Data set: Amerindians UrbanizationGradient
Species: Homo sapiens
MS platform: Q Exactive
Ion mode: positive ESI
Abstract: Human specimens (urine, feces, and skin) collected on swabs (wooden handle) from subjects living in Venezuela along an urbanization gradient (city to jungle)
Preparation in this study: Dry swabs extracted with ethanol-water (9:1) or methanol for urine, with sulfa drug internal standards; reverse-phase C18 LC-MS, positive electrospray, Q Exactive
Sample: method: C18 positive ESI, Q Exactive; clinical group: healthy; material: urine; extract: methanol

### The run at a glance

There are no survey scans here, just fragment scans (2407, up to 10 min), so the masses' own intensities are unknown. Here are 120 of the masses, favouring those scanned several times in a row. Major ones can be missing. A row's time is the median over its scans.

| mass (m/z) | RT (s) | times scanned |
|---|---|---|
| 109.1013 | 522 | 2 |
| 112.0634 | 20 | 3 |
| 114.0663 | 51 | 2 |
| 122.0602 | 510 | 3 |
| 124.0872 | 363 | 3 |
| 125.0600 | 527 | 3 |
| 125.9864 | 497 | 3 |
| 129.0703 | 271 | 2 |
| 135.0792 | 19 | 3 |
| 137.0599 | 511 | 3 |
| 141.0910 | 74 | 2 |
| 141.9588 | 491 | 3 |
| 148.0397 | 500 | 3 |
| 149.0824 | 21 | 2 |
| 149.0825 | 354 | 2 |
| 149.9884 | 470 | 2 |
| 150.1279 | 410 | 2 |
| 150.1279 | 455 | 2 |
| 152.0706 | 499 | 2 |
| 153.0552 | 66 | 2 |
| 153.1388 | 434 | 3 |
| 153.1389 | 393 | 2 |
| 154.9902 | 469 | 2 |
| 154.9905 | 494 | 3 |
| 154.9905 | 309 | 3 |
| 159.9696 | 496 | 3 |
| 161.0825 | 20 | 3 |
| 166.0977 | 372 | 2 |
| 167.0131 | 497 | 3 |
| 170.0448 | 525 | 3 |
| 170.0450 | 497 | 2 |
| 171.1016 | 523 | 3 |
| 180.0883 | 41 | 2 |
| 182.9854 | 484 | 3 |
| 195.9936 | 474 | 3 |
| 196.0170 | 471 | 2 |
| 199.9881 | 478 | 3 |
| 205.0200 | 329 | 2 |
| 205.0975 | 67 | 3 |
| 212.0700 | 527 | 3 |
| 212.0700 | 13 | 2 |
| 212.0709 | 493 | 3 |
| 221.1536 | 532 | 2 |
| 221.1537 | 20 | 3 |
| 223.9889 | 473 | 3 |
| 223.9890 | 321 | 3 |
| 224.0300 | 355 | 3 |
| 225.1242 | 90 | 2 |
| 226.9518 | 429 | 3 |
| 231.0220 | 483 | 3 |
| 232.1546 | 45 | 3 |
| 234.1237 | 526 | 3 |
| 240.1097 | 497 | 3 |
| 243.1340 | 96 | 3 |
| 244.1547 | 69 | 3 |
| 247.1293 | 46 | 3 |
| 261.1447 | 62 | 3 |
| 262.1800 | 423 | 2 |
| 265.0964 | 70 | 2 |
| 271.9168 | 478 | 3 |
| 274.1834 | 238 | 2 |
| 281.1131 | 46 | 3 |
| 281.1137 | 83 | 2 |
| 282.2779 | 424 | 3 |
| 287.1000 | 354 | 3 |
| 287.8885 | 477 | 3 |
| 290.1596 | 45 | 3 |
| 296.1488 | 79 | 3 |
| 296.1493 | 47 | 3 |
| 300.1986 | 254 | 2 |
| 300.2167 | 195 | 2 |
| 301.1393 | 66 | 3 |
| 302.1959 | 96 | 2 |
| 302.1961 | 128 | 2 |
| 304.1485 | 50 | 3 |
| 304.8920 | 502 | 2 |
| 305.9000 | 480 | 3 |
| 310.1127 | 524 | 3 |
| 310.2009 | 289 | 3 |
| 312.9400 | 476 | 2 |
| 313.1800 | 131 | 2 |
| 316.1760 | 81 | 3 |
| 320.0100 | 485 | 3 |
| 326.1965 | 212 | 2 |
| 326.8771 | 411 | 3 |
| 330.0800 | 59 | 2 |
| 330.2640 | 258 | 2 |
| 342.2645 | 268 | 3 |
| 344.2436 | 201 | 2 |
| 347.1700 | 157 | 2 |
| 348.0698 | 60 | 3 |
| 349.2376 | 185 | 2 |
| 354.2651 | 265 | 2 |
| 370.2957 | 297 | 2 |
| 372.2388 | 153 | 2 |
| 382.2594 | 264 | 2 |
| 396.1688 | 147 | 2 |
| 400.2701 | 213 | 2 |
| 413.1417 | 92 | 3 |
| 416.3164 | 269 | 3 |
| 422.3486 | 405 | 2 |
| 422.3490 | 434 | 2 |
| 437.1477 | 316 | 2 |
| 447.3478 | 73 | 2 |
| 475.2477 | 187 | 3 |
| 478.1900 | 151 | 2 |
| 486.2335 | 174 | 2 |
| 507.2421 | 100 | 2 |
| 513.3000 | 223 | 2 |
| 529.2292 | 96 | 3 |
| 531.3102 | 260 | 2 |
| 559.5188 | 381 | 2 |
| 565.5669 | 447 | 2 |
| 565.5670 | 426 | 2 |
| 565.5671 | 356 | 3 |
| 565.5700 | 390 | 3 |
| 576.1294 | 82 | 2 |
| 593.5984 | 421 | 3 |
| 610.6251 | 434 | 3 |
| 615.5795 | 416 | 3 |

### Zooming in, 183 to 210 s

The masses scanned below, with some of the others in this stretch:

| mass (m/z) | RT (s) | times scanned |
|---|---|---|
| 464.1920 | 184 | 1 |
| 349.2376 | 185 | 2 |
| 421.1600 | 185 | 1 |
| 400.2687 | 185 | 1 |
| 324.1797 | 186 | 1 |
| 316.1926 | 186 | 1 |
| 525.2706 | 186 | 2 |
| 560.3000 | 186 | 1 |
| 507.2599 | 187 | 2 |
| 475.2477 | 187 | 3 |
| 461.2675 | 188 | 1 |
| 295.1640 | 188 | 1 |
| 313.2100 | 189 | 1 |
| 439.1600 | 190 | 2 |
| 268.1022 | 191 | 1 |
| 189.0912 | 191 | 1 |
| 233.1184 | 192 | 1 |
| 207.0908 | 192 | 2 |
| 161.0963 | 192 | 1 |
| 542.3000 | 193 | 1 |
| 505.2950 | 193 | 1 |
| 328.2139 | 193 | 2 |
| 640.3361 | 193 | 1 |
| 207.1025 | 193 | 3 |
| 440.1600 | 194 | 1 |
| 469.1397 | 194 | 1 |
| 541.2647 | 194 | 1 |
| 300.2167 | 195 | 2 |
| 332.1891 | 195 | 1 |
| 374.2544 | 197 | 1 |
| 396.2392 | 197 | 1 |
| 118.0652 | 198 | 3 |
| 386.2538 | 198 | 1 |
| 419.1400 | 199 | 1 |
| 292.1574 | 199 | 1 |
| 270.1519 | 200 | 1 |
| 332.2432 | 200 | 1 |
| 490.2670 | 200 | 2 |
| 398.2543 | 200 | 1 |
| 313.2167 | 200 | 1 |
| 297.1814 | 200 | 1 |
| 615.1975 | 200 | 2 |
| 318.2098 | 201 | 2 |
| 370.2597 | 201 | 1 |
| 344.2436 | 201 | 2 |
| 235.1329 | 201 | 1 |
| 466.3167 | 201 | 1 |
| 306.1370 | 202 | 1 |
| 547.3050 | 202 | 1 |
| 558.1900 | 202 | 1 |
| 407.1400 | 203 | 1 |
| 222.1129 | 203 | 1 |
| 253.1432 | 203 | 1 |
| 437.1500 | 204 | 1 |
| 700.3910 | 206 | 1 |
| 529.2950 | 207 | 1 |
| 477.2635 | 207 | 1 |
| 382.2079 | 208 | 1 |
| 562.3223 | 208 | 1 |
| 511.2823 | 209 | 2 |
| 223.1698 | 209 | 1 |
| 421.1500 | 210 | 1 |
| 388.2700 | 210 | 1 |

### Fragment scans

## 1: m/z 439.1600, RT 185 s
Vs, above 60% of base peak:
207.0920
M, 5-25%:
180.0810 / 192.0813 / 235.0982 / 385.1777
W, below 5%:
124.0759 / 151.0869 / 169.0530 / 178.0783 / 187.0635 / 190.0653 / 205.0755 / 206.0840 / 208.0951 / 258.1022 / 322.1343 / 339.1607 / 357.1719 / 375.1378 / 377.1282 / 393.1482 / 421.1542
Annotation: Best ion formula, uncertain: C21H27O10+. This ion alone may not settle the call. Some main peaks are unassigned, so the spectrum may be mixed.

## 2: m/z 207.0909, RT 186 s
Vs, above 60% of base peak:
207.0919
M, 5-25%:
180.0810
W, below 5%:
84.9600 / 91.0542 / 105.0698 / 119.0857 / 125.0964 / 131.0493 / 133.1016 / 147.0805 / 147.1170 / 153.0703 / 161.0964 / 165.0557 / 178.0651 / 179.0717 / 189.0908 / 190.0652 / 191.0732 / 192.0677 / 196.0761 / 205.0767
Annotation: Best ion formula, uncertain: C14H11N2+. This spectrum alone may not be enough to confirm it.
Possible structures for C14H10N2 [M+H]+ (probability): Phenanthrene-9,10-diimine, N=C1C(=N)c2ccccc2-c2ccccc21 0.17 | C1=CNC2=C(N1)c1cccc3cccc2c13 0.06 | none of these 0.77
Assigned peaks: 207.0919 C14H11N2+ precursor | 192.0677 C13H8N2+• | 191.0732 C14H9N+• | 190.0652 C14H8N+ (loss of NH3) | 180.0810 C13H10N+ (loss of HCN) | 178.0651 C13H8N+ (loss of CH3N) | 153.0703 C12H9+ (loss of C2H2N2) | 91.0542 C7H7+

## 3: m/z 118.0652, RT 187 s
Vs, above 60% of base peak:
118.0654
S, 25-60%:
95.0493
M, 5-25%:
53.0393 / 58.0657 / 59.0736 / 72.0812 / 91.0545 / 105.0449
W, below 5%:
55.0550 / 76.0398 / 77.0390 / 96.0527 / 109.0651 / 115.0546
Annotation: The ion is C8H8N+.

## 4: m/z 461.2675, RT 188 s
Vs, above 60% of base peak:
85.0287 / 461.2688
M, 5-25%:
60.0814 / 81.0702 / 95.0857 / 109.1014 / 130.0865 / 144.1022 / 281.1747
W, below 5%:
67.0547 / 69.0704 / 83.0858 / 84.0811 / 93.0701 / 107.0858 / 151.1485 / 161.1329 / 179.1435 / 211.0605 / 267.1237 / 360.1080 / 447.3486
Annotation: Small ions: 144.1022 C7H14NO2+, 130.0865 C6H12NO2+, 109.1014 C8H13+, 95.0857 C7H11+, 85.0287 C4H5O2+, 81.0702 C6H9+, 60.0814 C3H10N+. Candidate ion formulas, none certain: C22H41N2O6S+ 0.18. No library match.

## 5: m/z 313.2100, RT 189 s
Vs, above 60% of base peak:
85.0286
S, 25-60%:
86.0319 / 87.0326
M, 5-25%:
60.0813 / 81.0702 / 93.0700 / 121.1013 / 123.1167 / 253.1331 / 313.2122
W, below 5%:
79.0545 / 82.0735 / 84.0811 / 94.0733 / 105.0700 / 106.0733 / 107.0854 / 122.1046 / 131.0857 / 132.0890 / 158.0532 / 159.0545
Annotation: Best ion formula, uncertain: C16H29N2O4+.
Assigned peaks: 313.2122 C16H29N2O4+ precursor | 123.1167 C9H15+ | 121.1013 C9H13+ | 105.0700 C8H9+ | 93.0700 C7H9+ | 85.0286 C4H5O2+ | 81.0702 C6H9+ | 60.0813 C3H10N+

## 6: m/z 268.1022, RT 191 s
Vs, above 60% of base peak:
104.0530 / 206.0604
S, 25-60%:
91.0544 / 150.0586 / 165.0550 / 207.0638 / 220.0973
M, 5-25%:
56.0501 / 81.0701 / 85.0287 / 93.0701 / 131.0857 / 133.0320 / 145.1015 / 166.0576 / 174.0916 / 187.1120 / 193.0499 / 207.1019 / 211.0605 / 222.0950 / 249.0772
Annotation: Small ions: 145.1015 C11H13+, 131.0857 C10H11+, 93.0701 C7H9+, 91.0544 C7H7+, 85.0287 C4H5O2+, 81.0701 C6H9+, 56.0501 C3H6N+. Formula: undetermined. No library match.

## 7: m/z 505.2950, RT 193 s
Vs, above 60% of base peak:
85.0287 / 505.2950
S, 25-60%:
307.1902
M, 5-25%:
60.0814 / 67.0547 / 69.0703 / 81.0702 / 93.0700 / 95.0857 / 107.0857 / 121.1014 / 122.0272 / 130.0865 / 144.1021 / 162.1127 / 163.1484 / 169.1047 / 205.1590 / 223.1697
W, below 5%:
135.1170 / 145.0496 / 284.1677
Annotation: Small ions: 163.1484 C12H19+, 162.1127 C7H16NO3+, 144.1021 C7H14NO2+, 135.1170 C10H15+, 130.0865 C6H12NO2+, 121.1014 C9H13+, 107.0857 C8H11+, 95.0857 C7H11+, 93.0700 C7H9+, 85.0287 C4H5O2+, 81.0702 C6H9+, 69.0703 C5H9+, 67.0547 C5H7+, 60.0814 C3H10N+. Candidate ion formulas, none certain: C24H45N2O7S+ 0.20. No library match.

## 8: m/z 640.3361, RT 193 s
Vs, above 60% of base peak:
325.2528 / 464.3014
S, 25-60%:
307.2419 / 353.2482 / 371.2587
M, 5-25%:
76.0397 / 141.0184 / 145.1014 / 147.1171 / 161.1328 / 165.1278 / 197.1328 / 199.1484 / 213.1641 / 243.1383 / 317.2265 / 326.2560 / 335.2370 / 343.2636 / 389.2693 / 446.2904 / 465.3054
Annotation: Ion C32H50NO12+, likely [M+H]+ of C32H49NO12; structure open.
Assigned peaks: 464.3014 C26H42NO6+ | 446.2904 C26H40NO5+ | 389.2693 C24H37O4+ | 371.2587 C24H35O3+ | 353.2482 C24H33O2+ | 343.2636 C23H35O2+ | 335.2370 C24H31O+ | 325.2528 C23H33O+ | 317.2265 C24H29+ | 307.2419 C23H31+ | 243.1383 C16H19O2+ | 213.1641 C16H21+ | 199.1484 C15H19+ | 197.1328 C15H17+ | 165.1278 C11H17O+ | 161.1328 C12H17+ | 147.1171 C11H15+ | 145.1014 C11H13+ | 141.0184 C6H5O4+ | 76.0397 C2H6NO2+

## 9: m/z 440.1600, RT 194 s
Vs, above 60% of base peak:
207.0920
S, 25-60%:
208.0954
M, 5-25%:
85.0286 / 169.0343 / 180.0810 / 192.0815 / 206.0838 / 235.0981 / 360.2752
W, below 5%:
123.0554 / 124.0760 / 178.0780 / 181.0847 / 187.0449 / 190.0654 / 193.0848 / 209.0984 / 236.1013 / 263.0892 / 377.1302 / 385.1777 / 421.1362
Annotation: Best ion formula, uncertain: C21H23ClN7O2+.
Assigned peaks: 235.0981 C14H11N4+ | 207.0920 C14H11N2+ | 192.0815 C14H10N+ | 180.0810 C13H10N+ | 85.0286 C4H5O2+

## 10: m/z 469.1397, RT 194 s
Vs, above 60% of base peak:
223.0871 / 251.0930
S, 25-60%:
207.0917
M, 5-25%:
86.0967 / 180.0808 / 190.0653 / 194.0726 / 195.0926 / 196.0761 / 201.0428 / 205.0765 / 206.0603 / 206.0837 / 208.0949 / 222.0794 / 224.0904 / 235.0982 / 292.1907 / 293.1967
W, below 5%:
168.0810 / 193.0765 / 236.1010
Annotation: Small ions: 86.0967 C5H12N+. Candidate ion formulas, none certain: C19H25N4O8S+ 0.23. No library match.

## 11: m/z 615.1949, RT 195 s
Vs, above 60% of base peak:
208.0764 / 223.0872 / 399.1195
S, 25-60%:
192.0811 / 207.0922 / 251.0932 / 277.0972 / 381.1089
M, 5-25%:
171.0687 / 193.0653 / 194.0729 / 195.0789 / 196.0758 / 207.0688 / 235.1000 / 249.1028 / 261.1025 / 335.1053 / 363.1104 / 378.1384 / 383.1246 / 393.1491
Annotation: Ion C28H32ClN6O8+, likely [M+H]+ of C28H31ClN6O8; structure open. A better scan would help confirm this.
Assigned peaks: 261.1025 C17H13N2O+ | 249.1028 C16H13N2O+ | 235.1000 C13H16ClN2+ | 223.0872 C14H11N2O+ | 208.0764 C14H10NO+ | 207.0922 C14H11N2+ | 207.0688 C11H12ClN2+ | 196.0758 C13H10NO+ | 194.0729 C11H13ClN+ | 193.0653 C14H9O+ | 192.0811 C14H10N+ | 171.0687 C8H12ClN2+

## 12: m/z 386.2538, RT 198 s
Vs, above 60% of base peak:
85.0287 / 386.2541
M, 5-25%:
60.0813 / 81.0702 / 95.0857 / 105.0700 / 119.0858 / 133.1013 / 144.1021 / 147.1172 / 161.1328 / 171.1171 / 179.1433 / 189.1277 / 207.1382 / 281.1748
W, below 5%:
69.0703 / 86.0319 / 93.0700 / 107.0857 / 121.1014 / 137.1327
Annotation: [M+H]+ of CAR 13:2;O2, C20H35NO6 (rule-based lipid annotation).
Assigned peaks: 386.2541 C20H36NO6+ precursor | 281.1748 C16H25O4+ | 207.1382 C13H19O2+ | 189.1277 C13H17O+ | 179.1433 C12H19O+ | 171.1171 C13H15+ | 161.1328 C12H17+ | 147.1172 C11H15+ | 144.1021 C7H14NO2+ | 133.1013 C10H13+ | 119.0858 C9H11+ | 105.0700 C8H9+ | 95.0857 C7H11+ | 93.0700 C7H9+ | 85.0287 C4H5O2+ | 81.0702 C6H9+ | 60.0813 C3H10N+

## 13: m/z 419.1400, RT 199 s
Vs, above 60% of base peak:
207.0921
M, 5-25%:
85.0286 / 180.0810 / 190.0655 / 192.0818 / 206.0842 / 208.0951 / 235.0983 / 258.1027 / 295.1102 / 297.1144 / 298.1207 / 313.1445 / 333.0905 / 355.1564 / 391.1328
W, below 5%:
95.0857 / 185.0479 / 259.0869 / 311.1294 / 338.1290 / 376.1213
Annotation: Best ion formula, uncertain: C22H20ClN6O+.
Assigned peaks: 355.1564 C22H19N4O+ (loss of HClN2) | 333.0905 C19H14ClN4+ (loss of C3H6N2O) | 313.1445 C20H17N4+ | 259.0869 C17H11N2O+ | 258.1027 C17H12N3+ | 235.0983 C14H11N4+ | 207.0921 C14H11N2+ | 192.0818 C14H10N+ | 190.0655 C14H8N+ | 180.0810 C13H10N+

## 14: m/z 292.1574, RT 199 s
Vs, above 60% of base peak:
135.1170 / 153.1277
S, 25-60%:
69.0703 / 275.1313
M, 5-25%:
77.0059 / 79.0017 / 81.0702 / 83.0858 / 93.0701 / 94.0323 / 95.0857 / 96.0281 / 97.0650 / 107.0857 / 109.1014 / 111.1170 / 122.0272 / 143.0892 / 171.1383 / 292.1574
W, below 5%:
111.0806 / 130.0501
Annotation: The ion is C13H26NO4S+.
Assigned peaks: 292.1574 C13H26NO4S+ precursor | 275.1313 C13H23O4S+ (loss of NH3) | 171.1383 C10H19O2+ | 153.1277 C10H17O+ | 143.0892 C8H15S+ | 135.1170 C10H15+ | 130.0501 C5H8NO3+ | 122.0272 C3H8NO2S+ | 111.1170 C8H15+ | 111.0806 C7H11O+ | 109.1014 C8H13+ | 107.0857 C8H11+ | 97.0650 C6H9O+ | 95.0857 C7H11+ | 94.0323 C2H8NOS+ | 93.0701 C7H9+ | 83.0858 C6H11+ | 81.0702 C6H9+ | 77.0059 C2H5OS+ | 69.0703 C5H9+

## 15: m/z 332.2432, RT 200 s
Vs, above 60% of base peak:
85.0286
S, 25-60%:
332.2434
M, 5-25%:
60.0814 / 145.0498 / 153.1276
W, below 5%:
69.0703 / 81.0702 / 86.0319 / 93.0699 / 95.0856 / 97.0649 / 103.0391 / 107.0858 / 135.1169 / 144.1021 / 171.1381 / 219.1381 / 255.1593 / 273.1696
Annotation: Lipid: CAR 10:0;O (C17H33NO5, [M+H]+). The places of the oxygens and of any double bond are not determined.
Assigned peaks: 332.2434 C17H34NO5+ precursor | 255.1593 C14H23O4+ | 153.1276 C10H17O+ | 145.0498 C6H9O4+ | 103.0391 C4H7O3+ | 85.0286 C4H5O2+ | 60.0814 C3H10N+

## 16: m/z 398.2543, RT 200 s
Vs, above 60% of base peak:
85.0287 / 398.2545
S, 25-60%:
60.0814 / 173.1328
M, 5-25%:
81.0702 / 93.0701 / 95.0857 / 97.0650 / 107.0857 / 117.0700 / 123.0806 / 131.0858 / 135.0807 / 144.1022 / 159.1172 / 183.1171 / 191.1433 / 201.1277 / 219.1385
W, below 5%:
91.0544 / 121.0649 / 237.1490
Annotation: acylcarnitine; CAR 14:3;O2; C21H35NO6; [M+H]+.
Assigned peaks: 398.2545 C21H36NO6+ precursor | 237.1490 C14H21O3+ | 219.1385 C14H19O2+ | 201.1277 C14H17O+ | 191.1433 C13H19O+ | 183.1171 C14H15+ | 173.1328 C13H17+ | 159.1172 C12H15+ | 144.1022 C7H14NO2+ | 135.0807 C9H11O+ | 131.0858 C10H11+ | 123.0806 C8H11O+ | 121.0649 C8H9O+ | 117.0700 C9H9+ | 107.0857 C8H11+ | 97.0650 C6H9O+ | 95.0857 C7H11+ | 93.0701 C7H9+ | 91.0544 C7H7+ | 85.0287 C4H5O2+ | 81.0702 C6H9+ | 60.0814 C3H10N+

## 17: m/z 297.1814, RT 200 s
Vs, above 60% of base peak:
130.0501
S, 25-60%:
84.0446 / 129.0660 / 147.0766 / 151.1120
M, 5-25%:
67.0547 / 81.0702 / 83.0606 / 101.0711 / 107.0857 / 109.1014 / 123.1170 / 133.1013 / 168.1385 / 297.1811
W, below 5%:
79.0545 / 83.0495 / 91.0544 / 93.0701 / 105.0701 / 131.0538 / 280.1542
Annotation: Ion C15H25N2O4+, likely [M+H]+ of C15H24N2O4; structure open. Class: Carboxylic acids and derivatives.
Assigned peaks: 297.1811 C15H25N2O4+ precursor | 168.1385 C10H18NO+ | 151.1120 C10H15O+ | 147.0766 C5H11N2O3+ | 133.1013 C10H13+ | 130.0501 C5H8NO3+ | 129.0660 C5H9N2O2+ | 123.1170 C9H15+ | 109.1014 C8H13+ | 107.0857 C8H11+ | 105.0701 C8H9+ | 101.0711 C4H9N2O+ | 93.0701 C7H9+ | 84.0446 C4H6NO+ | 83.0606 C4H7N2+ | 83.0495 C5H7O+ | 81.0702 C6H9+ | 67.0547 C5H7+

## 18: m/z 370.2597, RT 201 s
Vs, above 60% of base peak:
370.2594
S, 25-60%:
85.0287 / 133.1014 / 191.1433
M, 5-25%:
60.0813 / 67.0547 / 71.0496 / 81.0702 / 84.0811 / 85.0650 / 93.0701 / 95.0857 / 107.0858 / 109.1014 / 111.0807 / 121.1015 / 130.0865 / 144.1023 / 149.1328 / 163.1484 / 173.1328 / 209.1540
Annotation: CAR 13:2;O, C20H35NO5, [M+H]+; acylcarnitine by its class-specific fragments.
Assigned peaks: 370.2594 C20H36NO5+ precursor | 209.1540 C13H21O2+ | 191.1433 C13H19O+ | 173.1328 C13H17+ | 163.1484 C12H19+ | 149.1328 C11H17+ | 144.1023 C7H14NO2+ | 133.1014 C10H13+ | 130.0865 C6H12NO2+ | 121.1015 C9H13+ | 111.0807 C7H11O+ | 109.1014 C8H13+ | 107.0858 C8H11+ | 95.0857 C7H11+ | 93.0701 C7H9+ | 85.0650 C5H9O+ | 85.0287 C4H5O2+ | 84.0811 C5H10N+ | 81.0702 C6H9+ | 71.0496 C4H7O+ | 67.0547 C5H7+ | 60.0813 C3H10N+

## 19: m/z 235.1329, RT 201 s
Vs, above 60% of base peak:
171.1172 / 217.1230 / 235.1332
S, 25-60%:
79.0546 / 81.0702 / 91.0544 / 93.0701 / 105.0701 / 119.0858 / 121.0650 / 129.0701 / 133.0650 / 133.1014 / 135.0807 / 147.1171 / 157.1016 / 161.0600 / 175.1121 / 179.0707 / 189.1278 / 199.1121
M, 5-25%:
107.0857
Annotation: The ion is C14H19O3+.
Assigned peaks: 235.1332 C14H19O3+ precursor | 217.1230 C14H17O2+ (loss of H2O) | 199.1121 C14H15O+ (loss of 2 H2O) | 189.1278 C13H17O+ (loss of CH2O2) | 179.0707 C10H11O3+ (loss of C4H8) | 175.1121 C12H15O+ (loss of C2H4O2) | 171.1172 C13H15+ (loss of CH2O2 + H2O) | 161.0600 C10H9O2+ (loss of C4H10O) | 157.1016 C12H13+ (loss of C2H6O3) | 147.1171 C11H15+ (loss of C3H4O3) | 135.0807 C9H11O+ | 133.1014 C10H13+ | 133.0650 C9H9O+ | 129.0701 C10H9+ | 121.0650 C8H9O+ | 119.0858 C9H11+ | 107.0857 C8H11+ | 105.0701 C8H9+ | 93.0701 C7H9+ | 91.0544 C7H7+ | 81.0702 C6H9+ | 79.0546 C6H7+

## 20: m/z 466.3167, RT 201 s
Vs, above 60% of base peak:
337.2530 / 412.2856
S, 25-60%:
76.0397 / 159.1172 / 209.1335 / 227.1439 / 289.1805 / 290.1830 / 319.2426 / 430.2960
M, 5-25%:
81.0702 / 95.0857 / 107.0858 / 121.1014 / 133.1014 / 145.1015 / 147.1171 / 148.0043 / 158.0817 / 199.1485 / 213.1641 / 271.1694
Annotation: Tentative: glycocholic acid (C26H43NO6, [M+H]+), CC(CCC(O)=NCC(=O)O)C1CCC2C3C(O)CC4CC(O)CCC4(C)C3CC(O)C12C, or a close isomer.
Assigned peaks: 430.2960 C26H40NO4+ (loss of 2 H2O) | 412.2856 C26H38NO3+ (loss of 3 H2O) | 337.2530 C24H33O+ | 319.2426 C24H31+ | 227.1439 C16H19O+ | 213.1641 C16H21+ | 209.1335 C16H17+ | 199.1485 C15H19+ | 159.1172 C12H15+ | 158.0817 C7H12NO3+ | 147.1171 C11H15+ | 145.1015 C11H13+ | 133.1014 C10H13+ | 121.1014 C9H13+ | 107.0858 C8H11+ | 95.0857 C7H11+ | 81.0702 C6H9+ | 76.0397 C2H6NO2+

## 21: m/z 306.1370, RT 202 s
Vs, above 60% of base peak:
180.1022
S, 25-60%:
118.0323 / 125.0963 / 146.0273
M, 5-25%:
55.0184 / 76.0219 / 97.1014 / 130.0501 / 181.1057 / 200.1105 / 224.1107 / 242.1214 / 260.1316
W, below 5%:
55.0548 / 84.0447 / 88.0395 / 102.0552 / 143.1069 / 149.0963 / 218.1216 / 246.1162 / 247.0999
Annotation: Ion C13H24NO5S+, likely [M+H]+ of C13H23NO5S; structure open.
Assigned peaks: 260.1316 C12H22NO3S+ (loss of CH2O2) | 242.1214 C12H20NO2S+ (loss of CH2O2 + H2O) | 224.1107 C12H18NOS+ | 200.1105 C10H18NOS+ | 180.1022 C10H14NO2+ | 146.0273 C5H8NO2S+ | 130.0501 C5H8NO3+ | 125.0963 C8H13O+ | 118.0323 C4H8NOS+ | 97.1014 C7H13+ | 84.0447 C4H6NO+ | 76.0219 C2H6NS+ | 55.0548 C4H7+ | 55.0184 C3H3O+

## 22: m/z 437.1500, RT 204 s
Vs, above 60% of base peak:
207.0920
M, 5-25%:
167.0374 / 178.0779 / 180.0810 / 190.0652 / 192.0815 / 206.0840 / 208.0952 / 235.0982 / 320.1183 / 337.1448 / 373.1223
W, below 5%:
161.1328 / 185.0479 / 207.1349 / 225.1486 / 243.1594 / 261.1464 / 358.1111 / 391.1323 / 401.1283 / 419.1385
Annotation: Neutral formula C22H21ClN6O2 ([M+H]+); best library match Losartan carboxylic acid, SMILES CCCCc1nc(Cl)c(C(=O)O)n1Cc1ccc(-c2ccccc2-c2nn[nH]n2)cc1. A positional isomer or stereoisomer could give the same spectrum.
Assigned peaks: 419.1385 C22H20ClN6O+ (loss of H2O) | 235.0982 C14H11N4+ (*Cc1ccc(-c2ccccc2-c2nn[nH]n2)cc1) | 207.0920 C14H11N2+ | 192.0815 C14H10N+ | 190.0652 C14H8N+ | 185.0479 C8H10ClN2O+ | 180.0810 C13H10N+ | 167.0374 C8H8ClN2+

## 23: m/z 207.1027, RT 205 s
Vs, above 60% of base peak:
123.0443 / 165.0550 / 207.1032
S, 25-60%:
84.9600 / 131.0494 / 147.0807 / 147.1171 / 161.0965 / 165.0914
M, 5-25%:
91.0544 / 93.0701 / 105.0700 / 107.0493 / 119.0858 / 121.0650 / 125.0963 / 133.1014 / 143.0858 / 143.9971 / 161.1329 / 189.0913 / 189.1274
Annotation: Ion C12H15O3+, likely [M+H]+ of C12H14O3; structure open.
Assigned peaks: 207.1032 C12H15O3+ precursor | 189.0913 C12H13O2+ (loss of H2O) | 165.0914 C10H13O2+ (loss of C2H2O) | 165.0550 C9H9O3+ (loss of C3H6) | 161.0965 C11H13O+ (loss of CH2O2) | 147.0807 C10H11O+ (loss of C2H4O2) | 143.0858 C11H11+ (loss of CH2O2 + H2O) | 133.1014 C10H13+ (loss of C2H2O3) | 131.0494 C9H7O+ (loss of C3H8O2) | 125.0963 C8H13O+ (loss of C4H2O2) | 123.0443 C7H7O2+ (loss of C5H8O) | 121.0650 C8H9O+ (loss of C4H6O2) | 119.0858 C9H11+ (loss of C3H4O3) | 107.0493 C7H7O+ | 105.0700 C8H9+ | 93.0701 C7H9+ | 91.0544 C7H7+

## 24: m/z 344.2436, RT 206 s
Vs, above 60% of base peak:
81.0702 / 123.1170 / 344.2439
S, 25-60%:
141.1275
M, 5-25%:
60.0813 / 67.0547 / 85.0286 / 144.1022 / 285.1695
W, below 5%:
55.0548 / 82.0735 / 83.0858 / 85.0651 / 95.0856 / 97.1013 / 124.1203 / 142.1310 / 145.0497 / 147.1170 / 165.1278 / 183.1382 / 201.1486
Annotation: Ion C18H34NO5+, likely [M+H]+ of C18H33NO5; structure open.
Assigned peaks: 344.2439 C18H34NO5+ precursor | 285.1695 C15H25O5+ (loss of C3H9N) | 145.0497 C6H9O4+ | 144.1022 C7H14NO2+ | 141.1275 C9H17O+ | 123.1170 C9H15+ | 85.0286 C4H5O2+ | 81.0702 C6H9+ | 67.0547 C5H7+ | 60.0813 C3H10N+

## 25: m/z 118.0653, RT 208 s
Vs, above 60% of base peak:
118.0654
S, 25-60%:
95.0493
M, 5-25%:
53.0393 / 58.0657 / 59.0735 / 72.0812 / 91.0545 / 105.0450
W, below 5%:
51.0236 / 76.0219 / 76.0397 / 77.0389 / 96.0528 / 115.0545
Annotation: The ion is C8H8N+.

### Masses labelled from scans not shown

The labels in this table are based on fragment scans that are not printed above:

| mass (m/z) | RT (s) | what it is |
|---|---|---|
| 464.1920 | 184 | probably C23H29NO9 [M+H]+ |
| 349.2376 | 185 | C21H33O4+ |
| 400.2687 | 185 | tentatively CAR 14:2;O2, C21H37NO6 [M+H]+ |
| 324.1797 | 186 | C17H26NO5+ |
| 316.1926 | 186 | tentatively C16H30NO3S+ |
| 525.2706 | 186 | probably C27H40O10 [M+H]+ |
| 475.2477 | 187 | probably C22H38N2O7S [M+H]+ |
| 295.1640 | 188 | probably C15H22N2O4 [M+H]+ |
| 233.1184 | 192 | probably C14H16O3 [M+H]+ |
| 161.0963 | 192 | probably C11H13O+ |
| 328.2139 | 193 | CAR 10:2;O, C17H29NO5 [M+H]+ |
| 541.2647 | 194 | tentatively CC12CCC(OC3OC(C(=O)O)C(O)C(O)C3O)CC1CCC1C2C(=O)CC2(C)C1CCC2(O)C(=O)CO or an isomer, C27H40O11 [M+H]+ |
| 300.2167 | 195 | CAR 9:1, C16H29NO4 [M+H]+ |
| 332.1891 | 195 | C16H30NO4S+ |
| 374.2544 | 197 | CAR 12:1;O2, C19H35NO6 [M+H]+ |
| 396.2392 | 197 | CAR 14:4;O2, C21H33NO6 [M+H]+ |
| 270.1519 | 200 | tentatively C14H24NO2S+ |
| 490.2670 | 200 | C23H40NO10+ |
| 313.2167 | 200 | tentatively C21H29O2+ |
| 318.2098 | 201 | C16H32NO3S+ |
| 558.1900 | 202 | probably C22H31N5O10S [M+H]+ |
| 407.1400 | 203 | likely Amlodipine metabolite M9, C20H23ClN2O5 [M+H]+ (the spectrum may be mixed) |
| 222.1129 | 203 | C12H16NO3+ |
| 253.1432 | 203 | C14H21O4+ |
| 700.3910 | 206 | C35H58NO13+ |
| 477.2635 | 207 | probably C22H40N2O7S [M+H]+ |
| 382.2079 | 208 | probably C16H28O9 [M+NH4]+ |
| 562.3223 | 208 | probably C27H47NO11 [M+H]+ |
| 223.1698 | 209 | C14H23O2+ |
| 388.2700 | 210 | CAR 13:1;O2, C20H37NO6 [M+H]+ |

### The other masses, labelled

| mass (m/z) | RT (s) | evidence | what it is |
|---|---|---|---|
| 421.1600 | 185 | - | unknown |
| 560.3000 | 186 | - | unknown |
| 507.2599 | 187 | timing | probably [M+H-H2O]+ of the molecule that gives 525.2706 (C27H40O10) |
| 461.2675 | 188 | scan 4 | unknown |
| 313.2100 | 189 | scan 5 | tentatively C16H29N2O4+ |
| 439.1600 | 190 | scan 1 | tentatively C21H27O10+ (the spectrum may be mixed) |
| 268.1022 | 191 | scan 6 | unknown |
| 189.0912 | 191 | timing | probably [M+H-H2O]+ of the molecule that gives 207.1025 (C12H14O3) |
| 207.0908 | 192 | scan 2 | tentatively C14H11N2+ |
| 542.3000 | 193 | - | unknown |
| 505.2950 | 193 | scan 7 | unknown |
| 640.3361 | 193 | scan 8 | probably C32H49NO12 [M+H]+ |
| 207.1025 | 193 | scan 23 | probably C12H14O3 [M+H]+ |
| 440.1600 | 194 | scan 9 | tentatively C21H23ClN7O2+ |
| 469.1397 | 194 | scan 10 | unknown |
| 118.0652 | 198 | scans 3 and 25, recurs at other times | probably C8H8N+ (perhaps background, or a peak's tail) |
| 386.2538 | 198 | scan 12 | CAR 13:2;O2, C20H35NO6 [M+H]+ |
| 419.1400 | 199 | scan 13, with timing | probably [M+H-H2O]+ of the molecule that gives 437.1500 (putatively Losartan carboxylic acid) |
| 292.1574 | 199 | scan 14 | C13H26NO4S+ |
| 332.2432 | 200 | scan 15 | CAR 10:0;O, C17H33NO5 [M+H]+ |
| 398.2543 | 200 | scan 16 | CAR 14:3;O2, C21H35NO6 [M+H]+ |
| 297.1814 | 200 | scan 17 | probably C15H24N2O4 [M+H]+ |
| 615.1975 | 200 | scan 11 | probably C28H31ClN6O8 [M+H]+ |
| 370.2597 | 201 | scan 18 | CAR 13:2;O, C20H35NO5 [M+H]+ |
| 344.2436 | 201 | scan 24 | probably C18H33NO5 [M+H]+ |
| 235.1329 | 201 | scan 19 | C14H19O3+ |
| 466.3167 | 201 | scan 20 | tentatively glycocholic acid or an isomer, C26H43NO6 [M+H]+ |
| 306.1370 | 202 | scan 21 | probably C13H23NO5S [M+H]+ |
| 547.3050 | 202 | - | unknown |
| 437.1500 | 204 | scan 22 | putatively Losartan carboxylic acid, C22H21ClN6O2 [M+H]+ |
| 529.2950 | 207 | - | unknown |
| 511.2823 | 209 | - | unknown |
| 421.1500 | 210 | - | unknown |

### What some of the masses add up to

- At 186 s, 2 masses probably come from one molecule, C27H40O10: 525.2706 [M+H]+ and 507.2599 [M+H-H2O]+.
- At 193 s, 2 masses probably come from one molecule, C12H14O3: 207.1025 [M+H]+ and 189.0912 [M+H-H2O]+.
- At 204 s, 2 masses probably come from one molecule, putatively Losartan carboxylic acid (C22H21ClN6O2): 437.1500 [M+H]+ and 419.1400 [M+H-H2O]+.